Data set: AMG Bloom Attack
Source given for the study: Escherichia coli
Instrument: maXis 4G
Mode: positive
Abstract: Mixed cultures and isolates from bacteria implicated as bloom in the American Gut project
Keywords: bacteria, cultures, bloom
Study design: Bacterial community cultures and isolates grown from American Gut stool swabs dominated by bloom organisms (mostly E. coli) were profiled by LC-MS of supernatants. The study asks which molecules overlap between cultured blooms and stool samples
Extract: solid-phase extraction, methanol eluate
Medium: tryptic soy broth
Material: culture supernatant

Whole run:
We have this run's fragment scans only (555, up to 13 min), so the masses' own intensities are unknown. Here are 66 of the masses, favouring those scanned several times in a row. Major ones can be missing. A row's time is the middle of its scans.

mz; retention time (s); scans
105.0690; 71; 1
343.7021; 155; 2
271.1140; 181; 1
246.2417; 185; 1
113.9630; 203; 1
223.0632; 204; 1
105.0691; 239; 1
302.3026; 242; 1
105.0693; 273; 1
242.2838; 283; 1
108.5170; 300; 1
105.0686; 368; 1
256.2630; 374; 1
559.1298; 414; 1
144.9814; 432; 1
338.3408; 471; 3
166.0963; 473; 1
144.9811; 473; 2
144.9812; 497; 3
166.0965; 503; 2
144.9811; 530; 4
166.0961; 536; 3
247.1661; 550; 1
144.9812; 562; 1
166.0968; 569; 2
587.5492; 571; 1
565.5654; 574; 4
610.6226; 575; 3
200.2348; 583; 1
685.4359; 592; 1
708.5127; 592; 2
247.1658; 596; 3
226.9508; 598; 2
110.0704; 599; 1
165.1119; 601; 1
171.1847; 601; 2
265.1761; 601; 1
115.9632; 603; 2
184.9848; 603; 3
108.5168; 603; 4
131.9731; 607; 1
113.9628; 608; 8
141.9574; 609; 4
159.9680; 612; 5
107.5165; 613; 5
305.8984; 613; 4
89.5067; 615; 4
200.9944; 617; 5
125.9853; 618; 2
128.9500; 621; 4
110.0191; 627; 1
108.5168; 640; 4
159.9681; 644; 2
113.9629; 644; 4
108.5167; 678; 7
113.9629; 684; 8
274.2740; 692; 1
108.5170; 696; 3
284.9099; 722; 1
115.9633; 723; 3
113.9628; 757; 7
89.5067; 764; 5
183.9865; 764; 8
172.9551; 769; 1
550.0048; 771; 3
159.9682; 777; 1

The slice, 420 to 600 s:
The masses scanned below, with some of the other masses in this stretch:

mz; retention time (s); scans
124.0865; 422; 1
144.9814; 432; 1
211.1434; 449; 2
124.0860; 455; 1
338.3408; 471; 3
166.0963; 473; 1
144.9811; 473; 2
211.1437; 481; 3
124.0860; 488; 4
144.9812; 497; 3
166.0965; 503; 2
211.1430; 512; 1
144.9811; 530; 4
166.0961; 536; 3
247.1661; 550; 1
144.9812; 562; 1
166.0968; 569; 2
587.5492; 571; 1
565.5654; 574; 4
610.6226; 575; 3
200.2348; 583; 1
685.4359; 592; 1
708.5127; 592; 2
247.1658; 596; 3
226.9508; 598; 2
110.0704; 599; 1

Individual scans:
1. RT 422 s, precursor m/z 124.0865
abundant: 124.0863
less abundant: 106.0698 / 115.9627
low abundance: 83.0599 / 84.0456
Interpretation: Ion formula C6H10N3+; adduct and structure open. A better scan would help confirm this.

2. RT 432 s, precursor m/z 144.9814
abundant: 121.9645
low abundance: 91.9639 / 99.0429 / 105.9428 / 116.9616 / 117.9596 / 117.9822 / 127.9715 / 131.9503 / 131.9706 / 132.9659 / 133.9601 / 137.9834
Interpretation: Ion formula probably C2H7ClO3P+. A better scan would help confirm this. Some main peaks are unassigned, so the spectrum may be mixed.

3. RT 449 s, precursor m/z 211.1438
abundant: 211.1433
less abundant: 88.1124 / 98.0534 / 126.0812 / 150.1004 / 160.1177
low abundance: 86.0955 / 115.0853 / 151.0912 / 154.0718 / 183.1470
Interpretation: Ion formula probably C11H19N2O2+. A better scan would help confirm this.

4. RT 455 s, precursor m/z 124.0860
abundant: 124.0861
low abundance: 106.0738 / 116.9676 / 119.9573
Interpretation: Ion formula C6H10N3+; adduct and structure open. A better scan would help confirm this.

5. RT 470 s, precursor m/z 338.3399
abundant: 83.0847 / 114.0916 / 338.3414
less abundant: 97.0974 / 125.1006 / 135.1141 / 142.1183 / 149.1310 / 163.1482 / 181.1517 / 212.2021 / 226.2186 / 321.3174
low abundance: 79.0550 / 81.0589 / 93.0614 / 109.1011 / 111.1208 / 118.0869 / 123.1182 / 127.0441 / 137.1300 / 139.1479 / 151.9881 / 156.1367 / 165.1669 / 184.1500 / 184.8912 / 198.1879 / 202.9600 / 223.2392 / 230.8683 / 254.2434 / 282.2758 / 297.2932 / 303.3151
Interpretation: Tentatively the lipid FA 22:1 amide (C22H43NO, [M+H]+). Confidence 0.51.
Peaks: 79.0550 C6H7+ | 83.0847 C6H11+ | 109.1011 C8H13+ | 114.0916 C6H12NO+ | 123.1182 C9H15+ | 139.1479 C10H19+ | 149.1310 C11H17+ | 156.1367 C9H18NO+ | 163.1482 C12H19+ | 212.2021 C13H26NO+ | 223.2392 C16H31+ | 282.2758 C18H36NO+ loss of C4H8 | 321.3174 C22H41O+ loss of NH3 | 338.3414 C22H44NO+ (precursor)

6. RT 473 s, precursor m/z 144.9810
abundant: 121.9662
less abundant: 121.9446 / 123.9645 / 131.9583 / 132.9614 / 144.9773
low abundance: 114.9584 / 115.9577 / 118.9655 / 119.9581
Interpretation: Reads as inorganic or metal-containing ion. Confidence 0.80.

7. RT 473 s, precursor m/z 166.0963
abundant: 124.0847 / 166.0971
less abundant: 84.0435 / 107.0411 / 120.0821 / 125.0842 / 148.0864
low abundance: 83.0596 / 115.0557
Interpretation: Ion C8H12N3O+, likely [M+H]+ of C8H11N3O; structure open.

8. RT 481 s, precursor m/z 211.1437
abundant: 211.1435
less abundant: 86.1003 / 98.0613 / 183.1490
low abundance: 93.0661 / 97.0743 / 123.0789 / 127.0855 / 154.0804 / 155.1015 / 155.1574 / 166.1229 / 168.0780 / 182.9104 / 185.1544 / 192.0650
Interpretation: Ion formula probably C11H19N2O2+.

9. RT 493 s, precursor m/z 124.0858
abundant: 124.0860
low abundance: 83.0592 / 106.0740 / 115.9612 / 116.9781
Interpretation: Ion formula C6H10N3+; adduct and structure open. A better scan would help confirm this.

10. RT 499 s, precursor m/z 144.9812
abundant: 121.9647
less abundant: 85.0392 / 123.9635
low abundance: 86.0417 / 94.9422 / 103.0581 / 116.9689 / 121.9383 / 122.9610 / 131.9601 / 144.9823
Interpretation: Reads as inorganic or metal-containing ion. Confidence 0.80.

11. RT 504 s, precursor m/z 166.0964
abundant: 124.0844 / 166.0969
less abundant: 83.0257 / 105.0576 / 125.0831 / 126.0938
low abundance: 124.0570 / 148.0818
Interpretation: Ion formula probably C8H12N3O+. A better scan would help confirm this.

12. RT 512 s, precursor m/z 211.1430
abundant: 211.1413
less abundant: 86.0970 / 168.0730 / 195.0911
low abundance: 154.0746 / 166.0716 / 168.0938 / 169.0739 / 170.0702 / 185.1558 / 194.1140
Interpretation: Ion formula C11H19N2O2+; adduct and structure open. A better scan would help confirm this.

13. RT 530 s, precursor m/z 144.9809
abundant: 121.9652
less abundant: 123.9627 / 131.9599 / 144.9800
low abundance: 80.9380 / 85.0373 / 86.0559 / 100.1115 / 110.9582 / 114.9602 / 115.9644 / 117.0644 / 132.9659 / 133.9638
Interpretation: Reads as inorganic or metal-containing ion. Confidence 0.80.

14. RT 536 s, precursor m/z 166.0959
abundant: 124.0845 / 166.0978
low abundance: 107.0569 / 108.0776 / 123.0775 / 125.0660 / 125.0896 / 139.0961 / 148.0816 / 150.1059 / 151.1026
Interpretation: Ion formula probably C8H12N3O+. A better scan would help confirm this.

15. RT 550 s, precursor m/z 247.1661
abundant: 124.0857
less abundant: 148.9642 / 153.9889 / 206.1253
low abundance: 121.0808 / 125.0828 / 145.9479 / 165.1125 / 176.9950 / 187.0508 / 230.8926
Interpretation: Ion formula probably C12H19N6+. A better scan would help confirm this. Confidence 0.90.
Peaks: 124.0857 C6H10N3+ | 125.0828 C5H9N4+ | 165.1125 C8H13N4+ loss of C4H6N2

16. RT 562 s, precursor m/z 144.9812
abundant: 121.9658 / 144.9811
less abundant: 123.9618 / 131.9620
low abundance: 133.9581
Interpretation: Reads as inorganic or metal-containing ion. A better scan would help confirm this. Confidence 0.78.

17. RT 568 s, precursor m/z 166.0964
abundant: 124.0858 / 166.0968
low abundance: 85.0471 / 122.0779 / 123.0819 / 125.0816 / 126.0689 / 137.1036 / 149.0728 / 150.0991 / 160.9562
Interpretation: Ion C8H12N3O+, likely [M+H]+ of C8H11N3O; structure open. A better scan would help confirm this. Confidence 0.86.
Peaks: 124.0858 C6H10N3+ loss of C2H2O | 166.0968 C8H12N3O+ (precursor)
Chance of each structure for C8H11N3O [M+H]+: CC(=O)Nc1cnc(C)nc1C (in silico), p=0.06 | N-(2,5-dimethylpyrimidin-4-yl)acetamide, CC(=O)Nc1nc(C)ncc1C (in silico), p=0.05 | N-(4,6-dimethylpyrimidin-2-yl)acetamide, CC(=O)Nc1nc(C)cc(C)n1, p=0.05 | 1-(4,6-dimethyl-1,3,5-triazin-2-yl)propan-2-one, CC(=O)Cc1nc(C)nc(C)n1, p=0.05 | none of these, p=0.79

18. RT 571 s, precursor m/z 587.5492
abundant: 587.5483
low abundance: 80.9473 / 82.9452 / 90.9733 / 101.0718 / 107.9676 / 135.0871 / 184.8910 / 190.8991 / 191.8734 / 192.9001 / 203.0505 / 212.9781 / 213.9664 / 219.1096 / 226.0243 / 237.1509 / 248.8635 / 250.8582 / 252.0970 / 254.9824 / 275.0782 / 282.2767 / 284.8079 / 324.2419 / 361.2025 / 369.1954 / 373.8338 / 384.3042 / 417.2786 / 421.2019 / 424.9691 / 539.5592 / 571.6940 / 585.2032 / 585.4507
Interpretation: Ion formula C36H72N2NaO2+; adduct and structure open. Another ion of the same compound would help confirm this.

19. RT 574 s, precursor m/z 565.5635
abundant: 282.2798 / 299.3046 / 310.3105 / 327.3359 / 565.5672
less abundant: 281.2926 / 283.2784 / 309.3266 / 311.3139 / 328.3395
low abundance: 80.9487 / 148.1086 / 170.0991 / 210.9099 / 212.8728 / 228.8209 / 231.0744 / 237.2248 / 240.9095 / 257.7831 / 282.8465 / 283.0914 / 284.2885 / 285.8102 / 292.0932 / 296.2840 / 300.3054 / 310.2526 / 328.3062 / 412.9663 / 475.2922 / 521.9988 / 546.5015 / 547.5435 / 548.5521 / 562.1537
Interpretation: [M+H]+ of C36H72N2O2; probably N-[2-(hexadecanoylamino)ethyl]octadecanamide, CCCCCCCCCCCCCCCCCC(=O)NCCNC(=O)CCCCCCCCCCCCCCC or a near isomer. Confidence 0.72.
Peaks: 281.2926 C18H37N2+ | 282.2798 C18H36NO+ | 299.3046 C18H39N2O+ | 309.3266 C20H41N2+ | 310.3105 C20H40NO+ | 327.3359 C20H43N2O+ | 565.5672 C36H73N2O2+ (precursor)

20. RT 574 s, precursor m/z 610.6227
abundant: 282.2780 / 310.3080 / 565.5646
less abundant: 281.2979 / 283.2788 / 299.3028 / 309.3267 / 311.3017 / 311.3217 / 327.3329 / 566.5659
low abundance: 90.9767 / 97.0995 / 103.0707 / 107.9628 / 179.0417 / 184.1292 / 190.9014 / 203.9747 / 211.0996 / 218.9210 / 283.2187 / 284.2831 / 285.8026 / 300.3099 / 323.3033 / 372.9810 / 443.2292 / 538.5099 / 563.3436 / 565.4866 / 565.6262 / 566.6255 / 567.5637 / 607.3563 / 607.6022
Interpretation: Ion formula probably C38H80N3O2+. Confidence 0.62.
Peaks: 282.2780 C18H36NO+ | 299.3028 C18H39N2O+ | 309.3267 C20H41N2+ | 310.3080 C20H40NO+ | 311.3017 C19H39N2O+ | 327.3329 C20H43N2O+ | 565.5646 C36H73N2O2+ loss of C2H7N
Chance of each structure for C38H76N2O2 [M+NH4]+: CCCCCCCCCCCCCCCCCC(=O)NCCNC(=O)CCCCCCCCCCCCCCCCC, p=0.15 | none of these, p=0.85

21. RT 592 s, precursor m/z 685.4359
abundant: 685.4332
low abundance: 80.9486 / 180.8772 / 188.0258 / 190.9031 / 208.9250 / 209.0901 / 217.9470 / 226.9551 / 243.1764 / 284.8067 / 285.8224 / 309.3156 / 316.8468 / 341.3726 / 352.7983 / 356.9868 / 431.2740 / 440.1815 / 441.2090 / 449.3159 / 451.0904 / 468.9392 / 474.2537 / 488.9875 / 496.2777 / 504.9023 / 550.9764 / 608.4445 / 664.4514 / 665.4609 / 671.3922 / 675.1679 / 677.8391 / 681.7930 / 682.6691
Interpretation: Ion formula probably C42H63NaO4P+. Another ion of the same compound would help confirm this.

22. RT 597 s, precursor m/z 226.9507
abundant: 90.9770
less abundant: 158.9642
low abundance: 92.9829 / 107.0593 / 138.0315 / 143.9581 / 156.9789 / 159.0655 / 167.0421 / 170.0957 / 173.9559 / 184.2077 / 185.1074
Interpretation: Reads as salt cluster ion. Confidence 0.97.

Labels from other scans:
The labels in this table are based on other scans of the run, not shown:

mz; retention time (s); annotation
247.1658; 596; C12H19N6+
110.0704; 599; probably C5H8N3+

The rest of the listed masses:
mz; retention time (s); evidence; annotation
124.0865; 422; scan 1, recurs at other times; probably C6H10N3+ (perhaps background, or a peak's tail)
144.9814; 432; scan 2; tentatively C2H7ClO3P+ (the spectrum may be mixed)
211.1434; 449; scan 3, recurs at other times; tentatively C11H19N2O2+ (perhaps background, or a peak's tail)
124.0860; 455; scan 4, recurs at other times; probably C6H10N3+ (perhaps background, or a peak's tail)
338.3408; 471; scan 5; tentatively FA 22:1 amide, C22H43NO [M+H]+, usually a lab contaminant
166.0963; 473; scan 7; probably C8H11N3O [M+H]+
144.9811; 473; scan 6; probably an inorganic or metal-containing ion
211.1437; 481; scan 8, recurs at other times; tentatively C11H19N2O2+ (perhaps background, or a peak's tail)
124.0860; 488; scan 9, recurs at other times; probably C6H10N3+ (perhaps background, or a peak's tail)
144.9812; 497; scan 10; probably an inorganic or metal-containing ion
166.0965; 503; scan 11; tentatively C8H12N3O+
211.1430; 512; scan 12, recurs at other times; probably C11H19N2O2+ (perhaps background, or a peak's tail)
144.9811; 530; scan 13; probably an inorganic or metal-containing ion
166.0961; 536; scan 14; tentatively C8H12N3O+
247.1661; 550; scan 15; tentatively C12H19N6+
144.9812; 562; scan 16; probably an inorganic or metal-containing ion
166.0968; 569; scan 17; probably C8H11N3O [M+H]+
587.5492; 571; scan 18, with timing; probably [M+Na]+ of the molecule that gives 565.5654 (likely N-[2-(hexadecanoylamino)ethyl]octadecanamide or an isomer), usually a lab contaminant
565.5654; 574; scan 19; likely N-[2-(hexadecanoylamino)ethyl]octadecanamide or an isomer, C36H72N2O2 [M+H]+, usually a lab contaminant
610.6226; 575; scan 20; tentatively C38H80N3O2+
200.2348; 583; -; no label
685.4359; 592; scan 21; tentatively C42H63NaO4P+
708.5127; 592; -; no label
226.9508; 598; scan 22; probably a salt cluster ion

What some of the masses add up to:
- At 574 s, 2 masses probably come from one molecule, likely N-[2-(hexadecanoylamino)ethyl]octadecanamide or an isomer (C36H72N2O2), usually a lab contaminant: 565.5654 [M+H]+ and 587.5492 [M+Na]+.